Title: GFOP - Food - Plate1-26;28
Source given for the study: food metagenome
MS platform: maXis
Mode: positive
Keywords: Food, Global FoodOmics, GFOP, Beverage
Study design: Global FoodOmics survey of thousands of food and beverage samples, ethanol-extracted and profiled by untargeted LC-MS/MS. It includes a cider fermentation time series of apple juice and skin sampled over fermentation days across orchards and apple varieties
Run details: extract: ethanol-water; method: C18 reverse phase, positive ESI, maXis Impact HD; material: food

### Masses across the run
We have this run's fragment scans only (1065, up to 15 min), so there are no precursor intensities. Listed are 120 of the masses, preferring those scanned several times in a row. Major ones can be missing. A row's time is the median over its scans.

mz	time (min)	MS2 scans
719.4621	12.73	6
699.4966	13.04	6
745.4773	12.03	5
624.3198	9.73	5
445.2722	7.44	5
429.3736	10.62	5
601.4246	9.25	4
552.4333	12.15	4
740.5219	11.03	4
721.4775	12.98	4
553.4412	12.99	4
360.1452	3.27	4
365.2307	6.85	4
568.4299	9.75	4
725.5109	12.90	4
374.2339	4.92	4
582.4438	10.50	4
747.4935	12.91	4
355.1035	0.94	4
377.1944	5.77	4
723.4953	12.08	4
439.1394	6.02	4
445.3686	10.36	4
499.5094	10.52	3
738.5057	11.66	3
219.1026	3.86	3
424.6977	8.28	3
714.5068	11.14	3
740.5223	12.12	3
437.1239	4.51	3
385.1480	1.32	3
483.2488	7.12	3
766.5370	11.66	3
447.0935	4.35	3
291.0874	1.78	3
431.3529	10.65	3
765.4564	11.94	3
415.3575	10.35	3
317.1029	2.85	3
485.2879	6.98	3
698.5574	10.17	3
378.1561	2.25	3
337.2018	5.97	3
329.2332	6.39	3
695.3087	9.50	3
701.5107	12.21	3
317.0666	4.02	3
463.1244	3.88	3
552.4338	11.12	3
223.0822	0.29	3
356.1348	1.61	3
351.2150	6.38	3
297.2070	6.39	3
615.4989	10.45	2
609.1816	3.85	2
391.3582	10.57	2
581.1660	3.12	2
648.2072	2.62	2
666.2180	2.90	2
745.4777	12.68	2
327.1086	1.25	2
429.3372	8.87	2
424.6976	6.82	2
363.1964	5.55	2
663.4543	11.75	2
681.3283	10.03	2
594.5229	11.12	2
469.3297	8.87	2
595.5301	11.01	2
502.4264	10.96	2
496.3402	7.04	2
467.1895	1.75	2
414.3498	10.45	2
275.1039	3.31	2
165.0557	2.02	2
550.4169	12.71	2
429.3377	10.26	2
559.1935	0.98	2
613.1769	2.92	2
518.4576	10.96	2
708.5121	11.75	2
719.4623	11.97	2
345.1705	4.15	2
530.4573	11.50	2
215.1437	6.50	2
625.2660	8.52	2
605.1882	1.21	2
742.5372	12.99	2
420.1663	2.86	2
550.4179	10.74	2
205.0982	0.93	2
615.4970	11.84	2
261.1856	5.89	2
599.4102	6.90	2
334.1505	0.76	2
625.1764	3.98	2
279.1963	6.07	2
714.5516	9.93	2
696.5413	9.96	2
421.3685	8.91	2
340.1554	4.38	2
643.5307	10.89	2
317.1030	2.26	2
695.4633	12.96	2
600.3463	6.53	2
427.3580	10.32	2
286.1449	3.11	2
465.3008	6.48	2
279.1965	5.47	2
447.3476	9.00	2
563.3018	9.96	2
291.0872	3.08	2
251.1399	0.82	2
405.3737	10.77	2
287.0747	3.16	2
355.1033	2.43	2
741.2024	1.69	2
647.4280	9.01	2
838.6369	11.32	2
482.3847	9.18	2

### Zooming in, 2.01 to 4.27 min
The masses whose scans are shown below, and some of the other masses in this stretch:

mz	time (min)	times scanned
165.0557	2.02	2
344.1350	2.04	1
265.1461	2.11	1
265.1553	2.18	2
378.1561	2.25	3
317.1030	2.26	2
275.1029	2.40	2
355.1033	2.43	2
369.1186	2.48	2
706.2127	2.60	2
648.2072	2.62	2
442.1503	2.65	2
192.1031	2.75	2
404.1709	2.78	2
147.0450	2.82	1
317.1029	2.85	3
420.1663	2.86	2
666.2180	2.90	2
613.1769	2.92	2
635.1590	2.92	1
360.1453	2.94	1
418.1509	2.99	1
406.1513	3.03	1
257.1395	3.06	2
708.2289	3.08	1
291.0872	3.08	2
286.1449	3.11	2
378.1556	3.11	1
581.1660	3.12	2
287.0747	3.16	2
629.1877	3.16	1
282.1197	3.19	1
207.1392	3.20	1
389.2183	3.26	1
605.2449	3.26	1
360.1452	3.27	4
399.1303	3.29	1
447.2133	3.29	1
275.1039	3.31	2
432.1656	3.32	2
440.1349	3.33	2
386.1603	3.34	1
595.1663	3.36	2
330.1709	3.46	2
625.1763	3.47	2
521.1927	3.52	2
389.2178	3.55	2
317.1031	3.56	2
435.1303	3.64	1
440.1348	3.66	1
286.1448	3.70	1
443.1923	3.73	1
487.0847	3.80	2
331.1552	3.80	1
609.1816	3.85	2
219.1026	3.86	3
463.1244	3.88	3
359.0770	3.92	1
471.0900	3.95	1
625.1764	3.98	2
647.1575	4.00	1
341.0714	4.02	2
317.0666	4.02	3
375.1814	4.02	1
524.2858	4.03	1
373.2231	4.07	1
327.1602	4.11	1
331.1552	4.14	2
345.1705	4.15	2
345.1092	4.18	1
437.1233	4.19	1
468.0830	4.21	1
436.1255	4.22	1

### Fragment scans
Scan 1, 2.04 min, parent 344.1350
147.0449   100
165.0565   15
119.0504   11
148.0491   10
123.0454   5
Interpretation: [M+NH4]+ of 3-[4-[(2S,3R,4S,5S,6R)-3,4,5-trihydroxy-6-(hydroxymethyl)oxan-2-yl]oxyphenyl]prop-2-enoic acid (C15H18O8); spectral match. O=C(O)C=Cc1ccc(OC2OC(CO)C(O)C(O)C2O)cc1 A positional isomer or stereoisomer could give the same spectrum. Class: Organooxygen compounds.
Peaks: m/z 119.0504 C8H7O+ | m/z 123.0454 C7H7O2+ | m/z 147.0449 C9H7O2+ | m/z 165.0565 C9H9O3+

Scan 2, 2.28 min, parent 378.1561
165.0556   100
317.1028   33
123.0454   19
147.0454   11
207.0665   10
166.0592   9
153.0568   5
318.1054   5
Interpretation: Tentative composition C19H24NO7+.
Peaks: m/z 123.0454 C7H7O2+ | m/z 147.0454 C9H7O2+ | m/z 165.0556 C9H9O3+ | m/z 207.0665 C11H11O4+ | m/z 317.1028 C17H17O6+
Ranked candidates for C19H20O7 [M+NH4]+: Pyranochromene, CC1CC(O)Oc2cc(O)c3c(c21)OC(c1ccc(O)c(O)c1)C(O)C3: 12% | not listed: 88%

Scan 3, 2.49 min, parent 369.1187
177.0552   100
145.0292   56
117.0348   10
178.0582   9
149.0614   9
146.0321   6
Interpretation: 3-O-Feruloylquinic acid, COc1cc(C=CC(=O)OC2CC(O)(C(=O)O)CC(O)C2O)ccc1O or a close isomer (C17H20O9, [M+H]+). Likely class: Organooxygen compounds.
Peaks: m/z 117.0348 C8H5O+ | m/z 145.0292 C9H5O2+ | m/z 149.0614 C9H9O2+ | m/z 177.0552 C10H9O3+
Ranked candidates for C17H20O9 [M+H]+: 3-O-Feruloylquinic acid, COc1cc(C=CC(=O)OC2CC(O)(C(=O)O)CC(O)C2O)ccc1O: 41% | COc1ccc(C=CC(=O)OC2CC(O)(C(=O)O)CC(O)C2O)cc1O: 8% | 4-Feruloylquinic acid, COc1cc(C=CC(=O)OC2C(O)CC(O)(C(=O)O)CC2O)ccc1O: 4% | not listed: 47%

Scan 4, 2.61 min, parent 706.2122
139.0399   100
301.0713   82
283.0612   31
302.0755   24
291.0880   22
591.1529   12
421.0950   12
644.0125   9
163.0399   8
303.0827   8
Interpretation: Tentative composition C36H36NO14+.
Peaks: m/z 139.0399 C7H7O3+ | m/z 163.0399 C9H7O3+ | m/z 283.0612 C16H11O5+ | m/z 291.0880 C15H15O6+ | m/z 301.0713 C16H13O6+ | m/z 421.0950 C23H17O8+ | m/z 591.1529 C31H27O12+

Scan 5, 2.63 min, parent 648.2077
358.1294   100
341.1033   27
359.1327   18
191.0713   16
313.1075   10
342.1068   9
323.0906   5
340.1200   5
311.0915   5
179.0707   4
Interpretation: C34H34NO12+; most likely C34H33NO12 as [M+H]+. No structure assigned.
Peaks: m/z 179.0707 C10H11O3+ | m/z 191.0713 C11H11O3+ | m/z 313.1075 C18H17O5+ | m/z 340.1200 C19H18NO5+ | m/z 341.1033 C19H17O6+ | m/z 358.1294 C19H20NO6+

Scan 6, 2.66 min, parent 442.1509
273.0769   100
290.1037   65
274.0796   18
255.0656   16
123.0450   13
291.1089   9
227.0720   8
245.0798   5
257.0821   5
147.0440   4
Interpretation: Ion formula C23H24NO8+; adduct and structure open.
Peaks: m/z 123.0450 C7H7O2+ | m/z 227.0720 C14H11O3+ | m/z 255.0656 C15H11O4+ | m/z 257.0821 C15H13O4+ | m/z 273.0769 C15H13O5+ | m/z 290.1037 C15H16NO5+

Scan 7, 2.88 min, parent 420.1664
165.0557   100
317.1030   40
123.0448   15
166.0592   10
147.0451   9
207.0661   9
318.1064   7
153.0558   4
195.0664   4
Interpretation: Ion formula C21H26NO8+; adduct and structure open.
Peaks: m/z 123.0448 C7H7O2+ | m/z 147.0451 C9H7O2+ | m/z 153.0558 C8H9O3+ | m/z 165.0557 C9H9O3+ | m/z 195.0664 C10H11O4+ | m/z 207.0661 C11H11O4+ | m/z 317.1030 C17H17O6+

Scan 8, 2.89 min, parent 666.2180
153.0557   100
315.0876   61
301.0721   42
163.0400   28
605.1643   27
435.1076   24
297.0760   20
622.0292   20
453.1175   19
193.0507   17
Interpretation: Fragments with one fitting formula: 153.0557 C8H9O3+. Ranked ion formulas (unconfirmed): C32H37NNaO13+, score 0.11.

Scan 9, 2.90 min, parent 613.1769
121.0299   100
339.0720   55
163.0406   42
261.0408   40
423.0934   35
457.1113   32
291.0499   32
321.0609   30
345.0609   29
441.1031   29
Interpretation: C27H33O16+; most likely C27H32O16 as [M+H]+. No structure assigned.
Peaks: m/z 121.0299 C7H5O2+ | m/z 163.0406 C9H7O3+ | m/z 261.0408 C13H9O6+ | m/z 321.0609 C15H13O8+ | m/z 339.0720 C15H15O9+ | m/z 345.0609 C17H13O8+ | m/z 423.0934 C19H19O11+
Ranked candidates for C27H32O16 [M+H]+: O=C(CC(=O)c1c(O)c(C2OC(CO)C(O)C(O)C2O)c(O)c(C2OC(CO)C(O)C(O)C2O)c1O)c1ccc(O)cc1: 48% | O=C1CC(O)(c2ccc(O)cc2)Oc2c1c(O)c(C1OC(CO)C(O)C(O)C1O)c(O)c2C1OC(CO)C(O)C(O)C1O: 11% | not listed: 41%

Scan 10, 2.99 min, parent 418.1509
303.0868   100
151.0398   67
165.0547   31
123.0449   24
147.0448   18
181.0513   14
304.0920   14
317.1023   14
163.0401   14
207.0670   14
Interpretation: Ion formula C21H24NO8+; adduct and structure open. Likely class: Flavonoids.
Peaks: m/z 123.0449 C7H7O2+ | m/z 147.0448 C9H7O2+ | m/z 151.0398 C8H7O3+ | m/z 163.0401 C9H7O3+ | m/z 165.0547 C9H9O3+ | m/z 181.0513 C9H9O4+ | m/z 207.0670 C11H11O4+ | m/z 303.0868 C16H15O6+

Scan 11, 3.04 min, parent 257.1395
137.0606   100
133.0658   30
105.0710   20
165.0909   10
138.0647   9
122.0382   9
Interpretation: C13H21O5+; most likely C13H20O5 as [M+H]+. No structure assigned.
Peaks: m/z 105.0710 C8H9+ | m/z 133.0658 C9H9O+ | m/z 137.0606 C8H9O2+
Ranked candidates for C13H20O5 [M+H]+: 2-[4-(3-Hydroxypropyl)-2-methoxyphenoxy]-1,3-propanediol, COc1cc(CCCO)ccc1OC(CO)CO: 50% | not listed: 50%

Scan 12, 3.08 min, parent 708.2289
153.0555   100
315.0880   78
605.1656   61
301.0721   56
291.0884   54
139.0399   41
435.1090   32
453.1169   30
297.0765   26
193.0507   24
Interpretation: Fragments with one fitting formula: 153.0555 C8H9O3+, 139.0399 C7H7O3+.

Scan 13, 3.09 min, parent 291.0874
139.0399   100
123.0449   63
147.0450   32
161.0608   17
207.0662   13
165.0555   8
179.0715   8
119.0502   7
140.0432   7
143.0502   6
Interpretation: Putatively epicatechin (C15H14O6, [M+H]+): Oc1cc(O)c2c(c1)OC(c1ccc(O)c(O)c1)C(O)C2 Ambiguous: 3`,4,4`,5,7-Pentahydroxyflavan (Oc1cc(O)c2c(c1)OC(c1ccc(O)c(O)c1)CC2O) fits too. Class: Phenylpropanoids and polyketides > Flavonoids.
Peaks: m/z 119.0502 C8H7O+ | m/z 123.0449 C7H7O2+ | m/z 139.0399 C7H7O3+ | m/z 143.0502 C10H7O+ | m/z 147.0450 C9H7O2+ | m/z 161.0608 C10H9O2+ | m/z 165.0555 C9H9O3+ | m/z 179.0715 C10H11O3+ | m/z 207.0662 C11H11O4+

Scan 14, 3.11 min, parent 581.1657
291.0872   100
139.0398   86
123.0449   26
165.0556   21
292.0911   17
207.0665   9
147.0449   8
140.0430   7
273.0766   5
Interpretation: Appears at about the same time as scan 13, and the two masses fit one molecule, C15H14O6, as [M+H]+ there and [2M+H]+ here. The ion is then C30H29O12+.
Peaks: m/z 123.0449 C7H7O2+ | m/z 139.0398 C7H7O3+ | m/z 147.0449 C9H7O2+ | m/z 165.0556 C9H9O3+ | m/z 207.0665 C11H11O4+ | m/z 273.0766 C15H13O5+ | m/z 291.0872 C15H15O6+

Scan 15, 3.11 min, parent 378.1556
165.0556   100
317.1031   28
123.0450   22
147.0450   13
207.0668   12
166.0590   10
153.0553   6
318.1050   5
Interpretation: Tentative composition C19H24NO7+.
Peaks: m/z 123.0450 C7H7O2+ | m/z 147.0450 C9H7O2+ | m/z 153.0553 C8H9O3+ | m/z 165.0556 C9H9O3+ | m/z 207.0668 C11H11O4+ | m/z 317.1031 C17H17O6+

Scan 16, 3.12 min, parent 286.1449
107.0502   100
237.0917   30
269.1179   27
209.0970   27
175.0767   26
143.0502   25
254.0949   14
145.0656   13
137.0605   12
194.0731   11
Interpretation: Level 2: Coclaurine | C17H19NO3 | [M+H]+ | COc1cc2c(cc1O)C(Cc1ccc(O)cc1)NCC2. Belongs to Isoquinolines and derivatives.
Peaks: m/z 107.0502 C7H7O+ hydroxybenzyl | m/z 137.0605 C8H9O2+ | m/z 143.0502 C10H7O+ | m/z 145.0656 C10H9O+ | m/z 175.0767 C11H11O2+ | m/z 194.0731 C14H10O+• | m/z 209.0970 C15H13O+ | m/z 237.0917 C16H13O2+ | m/z 254.0949 C16H14O3+• | m/z 269.1179 C17H17O3+

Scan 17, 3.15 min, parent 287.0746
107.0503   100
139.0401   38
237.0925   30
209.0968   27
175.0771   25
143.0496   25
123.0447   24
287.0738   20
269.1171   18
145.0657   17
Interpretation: Ranked ion formulas (unconfirmed): C16H15O3S+, score 0.52. Top candidate: [M+H]+ of C16H14O3S. Under C16H15O3S+: assigned ions: 237.0925 C16H13O2+, 209.0968 C15H13O+, 175.0771 C11H11O2+, 145.0657 C10H9O+, 143.0496 C10H7O+, 139.0401 C7H7O3+, 123.0447 C7H7O2+, 107.0503 C7H7O+.

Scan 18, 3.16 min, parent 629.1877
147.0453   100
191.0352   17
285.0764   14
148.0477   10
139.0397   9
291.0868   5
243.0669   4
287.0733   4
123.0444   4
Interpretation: Tentative composition C31H33O14+.
Peaks: m/z 123.0444 C7H7O2+ | m/z 139.0397 C7H7O3+ | m/z 147.0453 C9H7O2+ | m/z 191.0352 C10H7O4+ | m/z 243.0669 C14H11O4+ | m/z 285.0764 C16H13O5+ | m/z 287.0733 C19H11O3+ | m/z 291.0868 C15H15O6+

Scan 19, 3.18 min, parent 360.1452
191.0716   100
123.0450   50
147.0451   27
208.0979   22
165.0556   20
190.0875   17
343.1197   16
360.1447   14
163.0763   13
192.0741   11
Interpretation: Ion formula C19H22NO6+; adduct and structure open.
Peaks: m/z 123.0450 C7H7O2+ | m/z 147.0451 C9H7O2+ | m/z 163.0763 C10H11O2+ | m/z 165.0556 C9H9O3+ | m/z 190.0875 C11H12NO2+ | m/z 191.0716 C11H11O3+ | m/z 208.0979 C11H14NO3+ | m/z 343.1197 C19H19O6+ | m/z 360.1447 C19H22NO6+ precursor

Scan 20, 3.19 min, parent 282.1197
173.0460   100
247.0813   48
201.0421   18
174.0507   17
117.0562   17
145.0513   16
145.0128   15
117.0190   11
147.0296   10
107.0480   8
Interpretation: Fragments with one fitting formula: 117.0562 C5H9O3+.

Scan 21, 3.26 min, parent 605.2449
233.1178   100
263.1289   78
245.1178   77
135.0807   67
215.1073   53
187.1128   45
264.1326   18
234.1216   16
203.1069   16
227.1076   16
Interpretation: C27H41O15+; most likely C27H40O15 as [M+H]+. No structure assigned. Likely class: Prenol lipids.
Peaks: m/z 135.0807 C9H11O+ | m/z 187.1128 C13H15O+ | m/z 203.1069 C13H15O2+ | m/z 215.1073 C14H15O2+ | m/z 227.1076 C15H15O2+ | m/z 233.1178 C14H17O3+ | m/z 245.1178 C15H17O3+ | m/z 263.1289 C15H19O4+

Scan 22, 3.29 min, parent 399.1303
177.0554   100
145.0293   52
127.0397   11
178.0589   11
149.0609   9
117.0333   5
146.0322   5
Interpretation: C18H23O10+; most likely C18H22O10 as [M+H]+. No structure assigned. Likely class: Cinnamic acids and derivatives.
Peaks: m/z 117.0333 C8H5O+ | m/z 127.0397 C6H7O3+ | m/z 145.0293 C9H5O2+ | m/z 149.0609 C9H9O2+ | m/z 177.0554 C10H9O3+

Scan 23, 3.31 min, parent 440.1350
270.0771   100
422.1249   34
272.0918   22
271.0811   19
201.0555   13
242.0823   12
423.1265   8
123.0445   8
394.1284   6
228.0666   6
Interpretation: Ion formula C23H22NO8+; adduct and structure open.
Peaks: m/z 123.0445 C7H7O2+ | m/z 201.0555 C12H9O3+ | m/z 228.0666 C13H10NO3+ | m/z 242.0823 C14H12NO3+ | m/z 270.0771 C15H12NO4+ | m/z 272.0918 C12H16O7+• | m/z 422.1249 C23H20NO7+

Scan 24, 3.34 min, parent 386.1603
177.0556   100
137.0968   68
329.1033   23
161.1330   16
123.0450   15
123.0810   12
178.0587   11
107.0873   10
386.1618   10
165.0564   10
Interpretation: Fragments with one fitting formula: 161.1330 C12H17+, 123.0450 C7H7O2+.

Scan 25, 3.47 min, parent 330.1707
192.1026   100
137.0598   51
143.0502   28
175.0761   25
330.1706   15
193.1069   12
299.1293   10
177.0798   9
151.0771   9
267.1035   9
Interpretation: C19H23NO4, seen as [M+H]+. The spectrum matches Reticuline, COc1ccc(CC2c3cc(O)c(OC)cc3CCN2C)cc1O (MSI level 2).
Peaks: m/z 137.0598 C8H9O2+ | m/z 143.0502 C10H7O+ | m/z 151.0771 C9H11O2+ | m/z 175.0761 C11H11O2+ | m/z 192.1026 C11H14NO2+ | m/z 267.1035 C17H15O3+ | m/z 299.1293 C18H19O4+ | m/z 330.1706 C19H24NO4+ precursor

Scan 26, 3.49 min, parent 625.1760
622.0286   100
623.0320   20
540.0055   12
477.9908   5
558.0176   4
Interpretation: Ion formula C28H33O16+; adduct and structure open. Much of the strong signal is not assigned to this ion.

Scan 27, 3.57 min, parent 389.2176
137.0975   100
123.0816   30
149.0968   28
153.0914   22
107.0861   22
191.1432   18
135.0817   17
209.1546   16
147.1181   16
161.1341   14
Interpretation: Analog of 2-Cyclohexen-1-one, 4-[(1E)-3-(beta-D-glucopyranosyloxy)-4-hydroxy-1-buten-1-yl]-3,5,5-trimethyl-, (4R)- (CC1=C(C=CC(CO)OC2OC(CO)C(O)C(O)C2O)C(C)(C)CC(=O)C1); mass difference +2.0157, +H2. Likely C19H32O8, observed as [M+H]+. The scaffold is a hypothesis.
Peaks: m/z 107.0861 C8H11+ | m/z 123.0816 C8H11O+ | m/z 135.0817 C9H11O+ | m/z 137.0975 C9H13O+ | m/z 147.1181 C11H15+ | m/z 149.0968 C10H13O+ | m/z 153.0914 C9H13O2+ | m/z 161.1341 C12H17+ | m/z 191.1432 C13H19O+ | m/z 209.1546 C13H21O2+

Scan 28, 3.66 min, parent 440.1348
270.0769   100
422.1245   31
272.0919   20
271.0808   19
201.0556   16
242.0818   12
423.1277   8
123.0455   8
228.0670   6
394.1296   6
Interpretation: Ion formula C23H22NO8+; adduct and structure open.
Peaks: m/z 123.0455 C7H7O2+ | m/z 201.0556 C12H9O3+ | m/z 228.0670 C13H10NO3+ | m/z 242.0818 C14H12NO3+ | m/z 270.0769 C15H12NO4+ | m/z 272.0919 C12H16O7+• | m/z 394.1296 C22H20NO6+ | m/z 422.1245 C23H20NO7+

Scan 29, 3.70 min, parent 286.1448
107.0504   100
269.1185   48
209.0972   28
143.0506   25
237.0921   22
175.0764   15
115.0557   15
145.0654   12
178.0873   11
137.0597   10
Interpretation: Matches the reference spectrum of Coclaurine. Formula C17H19NO3, ion [M+H]+, structure c1c(O)c(OC)cc2c1C(Cc1ccc(O)cc1)NCC2. Compound class: Organoheterocyclic compounds / Isoquinolines and derivatives.
Peaks: m/z 107.0504 C7H7O+ hydroxybenzyl | m/z 115.0557 C9H7+ | m/z 137.0597 C8H9O2+ | m/z 143.0506 C10H7O+ | m/z 145.0654 C10H9O+ | m/z 175.0764 C11H11O2+ | m/z 178.0873 C10H12NO2+ | m/z 209.0972 C15H13O+ | m/z 237.0921 C16H13O2+ | m/z 269.1185 C17H17O3+

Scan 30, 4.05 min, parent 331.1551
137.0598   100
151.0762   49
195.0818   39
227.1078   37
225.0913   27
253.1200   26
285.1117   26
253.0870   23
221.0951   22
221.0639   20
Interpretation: C19H23O5+; most likely C19H22O5 as [M+H]+. No structure assigned. This scan alone may not settle the call.
Peaks: m/z 137.0598 C8H9O2+ | m/z 151.0762 C9H11O2+ | m/z 195.0818 C14H11O+ | m/z 225.0913 C15H13O2+ | m/z 227.1078 C15H15O2+ | m/z 253.0870 C16H13O3+

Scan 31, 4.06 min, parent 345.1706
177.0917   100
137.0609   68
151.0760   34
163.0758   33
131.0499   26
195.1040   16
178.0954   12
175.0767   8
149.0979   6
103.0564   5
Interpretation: C20H25O5+; most likely C20H24O5 as [M+H]+. No structure assigned.
Peaks: m/z 131.0499 C9H7O+ | m/z 137.0609 C8H9O2+ | m/z 149.0979 C10H13O+ | m/z 151.0760 C9H11O2+ | m/z 163.0758 C10H11O2+ | m/z 175.0767 C11H11O2+ | m/z 177.0917 C11H13O2+

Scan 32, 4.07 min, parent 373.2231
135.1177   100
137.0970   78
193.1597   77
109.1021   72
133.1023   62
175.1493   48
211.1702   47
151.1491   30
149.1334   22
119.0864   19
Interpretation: C19H33O7+; most likely C19H32O7 as [M+H]+. No structure assigned. Likely class: Fatty Acyls.
Peaks: m/z 109.1021 C8H13+ | m/z 119.0864 C9H11+ | m/z 133.1023 C10H13+ | m/z 135.1177 C10H15+ | m/z 137.0970 C9H13O+ | m/z 149.1334 C11H17+ | m/z 151.1491 C11H19+ | m/z 175.1493 C13H19+ | m/z 193.1597 C13H21O+ | m/z 211.1702 C13H23O2+
Ranked candidates for C19H32O7 [M+H]+: CC1=CC(=O)CC(C)(C)C1CCC(C)OC1OC(CO)C(O)C(O)C1O: 12% | not listed: 88%

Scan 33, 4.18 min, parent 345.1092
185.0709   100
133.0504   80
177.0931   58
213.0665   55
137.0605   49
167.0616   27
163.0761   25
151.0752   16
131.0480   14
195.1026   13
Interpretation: C17H17N2O6+; most likely C17H16N2O6 as [M+H]+. No structure assigned. This scan alone may not settle the call.
Peaks: m/z 133.0504 C5H9O4+ | m/z 137.0605 C8H9O2+ | m/z 163.0761 C10H11O2+ | m/z 167.0616 C11H7N2+ | m/z 177.0931 C11H13O2+ | m/z 213.0665 C12H9N2O2+

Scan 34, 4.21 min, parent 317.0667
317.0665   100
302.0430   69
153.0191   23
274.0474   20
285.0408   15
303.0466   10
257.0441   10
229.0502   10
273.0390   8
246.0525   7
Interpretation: Ion formula C16H13O7+; adduct and structure open. Likely class: Flavonoids.
Peaks: m/z 153.0191 C7H5O4+ | m/z 229.0502 C13H9O4+ | m/z 285.0408 C15H9O6+ | m/z 302.0430 C15H10O7+• | m/z 317.0665 C16H13O7+ precursor

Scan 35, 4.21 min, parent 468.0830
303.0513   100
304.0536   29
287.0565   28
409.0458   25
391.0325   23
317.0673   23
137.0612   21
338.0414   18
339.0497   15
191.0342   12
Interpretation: Fragments with one fitting formula: 137.0612 C8H9O2+.

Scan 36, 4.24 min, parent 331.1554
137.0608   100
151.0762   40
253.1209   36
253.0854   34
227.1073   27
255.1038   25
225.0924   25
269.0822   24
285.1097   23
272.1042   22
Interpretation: C19H23O5+; most likely C19H22O5 as [M+H]+. No structure assigned.
Peaks: m/z 137.0608 C8H9O2+ | m/z 151.0762 C9H11O2+ | m/z 225.0924 C15H13O2+ | m/z 227.1073 C15H15O2+ | m/z 255.1038 C16H15O3+ | m/z 269.0822 C16H13O4+

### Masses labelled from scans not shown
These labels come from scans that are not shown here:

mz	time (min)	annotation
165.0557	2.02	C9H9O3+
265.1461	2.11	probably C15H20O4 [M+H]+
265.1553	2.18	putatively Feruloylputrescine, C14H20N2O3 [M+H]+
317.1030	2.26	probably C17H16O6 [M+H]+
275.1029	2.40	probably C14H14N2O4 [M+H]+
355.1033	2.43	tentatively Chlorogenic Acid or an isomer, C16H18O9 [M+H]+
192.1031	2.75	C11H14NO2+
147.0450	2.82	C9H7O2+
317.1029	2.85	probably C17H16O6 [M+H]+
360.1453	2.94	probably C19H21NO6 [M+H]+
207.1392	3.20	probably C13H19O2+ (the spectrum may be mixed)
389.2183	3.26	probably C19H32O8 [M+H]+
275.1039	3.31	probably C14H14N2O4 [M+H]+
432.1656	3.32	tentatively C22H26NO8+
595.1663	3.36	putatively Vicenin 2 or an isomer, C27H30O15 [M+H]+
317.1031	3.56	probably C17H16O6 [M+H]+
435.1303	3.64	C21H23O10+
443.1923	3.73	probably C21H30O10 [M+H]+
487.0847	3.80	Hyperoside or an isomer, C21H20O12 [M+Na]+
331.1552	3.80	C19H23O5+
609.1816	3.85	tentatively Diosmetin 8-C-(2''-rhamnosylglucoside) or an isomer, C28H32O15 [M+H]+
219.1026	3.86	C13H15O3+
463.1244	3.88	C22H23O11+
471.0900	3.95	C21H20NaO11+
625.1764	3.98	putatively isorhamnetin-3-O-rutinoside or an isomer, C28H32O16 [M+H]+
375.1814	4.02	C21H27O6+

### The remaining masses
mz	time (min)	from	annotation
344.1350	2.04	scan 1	putatively 3-[4-[(2S,3R,4S,5S,6R)-3,4,5-trihydroxy-6-(hydroxymethyl)oxan-2-yl]oxyphenyl]prop-2-enoic acid or an isomer, C15H18O8 [M+NH4]+
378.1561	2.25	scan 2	tentatively C19H24NO7+
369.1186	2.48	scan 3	3-O-Feruloylquinic acid or an isomer, C17H20O9 [M+H]+
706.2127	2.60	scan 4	tentatively C36H36NO14+
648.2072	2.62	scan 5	probably C34H33NO12 [M+H]+
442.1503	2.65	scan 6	C23H24NO8+
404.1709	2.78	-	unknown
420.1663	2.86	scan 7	C21H26NO8+
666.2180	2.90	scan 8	unknown
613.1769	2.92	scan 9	probably C27H32O16 [M+H]+
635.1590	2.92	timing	probably [M+Na]+ of the molecule that gives 613.1769 (C27H32O16)
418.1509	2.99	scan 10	C21H24NO8+
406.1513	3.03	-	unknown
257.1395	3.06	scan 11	probably C13H20O5 [M+H]+
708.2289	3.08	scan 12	unknown
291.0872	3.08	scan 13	putatively epicatechin or an isomer, C15H14O6 [M+H]+
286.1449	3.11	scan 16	putatively Coclaurine, C17H19NO3 [M+H]+
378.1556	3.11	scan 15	tentatively C19H24NO7+
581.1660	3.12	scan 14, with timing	probably [2M+H]+ of the molecule that gives 291.0872 (putatively epicatechin or an isomer)
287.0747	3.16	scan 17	unknown
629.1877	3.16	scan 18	tentatively C31H33O14+
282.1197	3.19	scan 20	unknown
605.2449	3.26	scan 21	probably C27H40O15 [M+H]+
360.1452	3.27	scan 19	C19H22NO6+
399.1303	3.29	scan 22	probably C18H22O10 [M+H]+
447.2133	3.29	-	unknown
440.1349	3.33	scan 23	C23H22NO8+
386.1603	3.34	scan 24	unknown
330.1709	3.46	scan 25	putatively Reticuline, C19H23NO4 [M+H]+
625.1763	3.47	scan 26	probably C28H33O16+ (the spectrum may be mixed)
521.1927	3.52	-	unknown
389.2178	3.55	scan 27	probably C19H32O8 [M+H]+
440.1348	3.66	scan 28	C23H22NO8+
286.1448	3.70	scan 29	putatively Coclaurine, C17H19NO3 [M+H]+
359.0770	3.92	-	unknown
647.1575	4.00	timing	probably [M+Na]+ of the molecule that gives 625.1764 (putatively isorhamnetin-3-O-rutinoside or an isomer)
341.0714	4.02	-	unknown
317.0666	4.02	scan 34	C16H13O7+
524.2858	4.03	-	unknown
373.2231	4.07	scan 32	probably C19H32O7 [M+H]+
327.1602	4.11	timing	probably [M+H-H2O]+ of the molecule that gives 345.1705 (C20H24O5)
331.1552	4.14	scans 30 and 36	probably C19H22O5 [M+H]+
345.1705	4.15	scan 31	probably C20H24O5 [M+H]+
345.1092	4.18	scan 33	probably C17H16N2O6 [M+H]+
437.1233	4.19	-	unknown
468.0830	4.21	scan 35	unknown
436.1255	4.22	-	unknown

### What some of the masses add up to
- At 2.92 min, 2 masses probably come from one molecule, C27H32O16: 613.1769 [M+H]+ and 635.1590 [M+Na]+.
- At 3.08 min, 2 masses probably come from one molecule, putatively epicatechin or an isomer (C15H14O6): 291.0872 [M+H]+ and 581.1660 [2M+H]+.
- At 3.98 min, 2 masses probably come from one molecule, putatively isorhamnetin-3-O-rutinoside or an isomer (C28H32O16): 625.1764 [M+H]+ and 647.1575 [M+Na]+.
- At 4.15 min, 2 masses probably come from one molecule, C20H24O5: 345.1705 [M+H]+ and 327.1602 [M+H-H2O]+.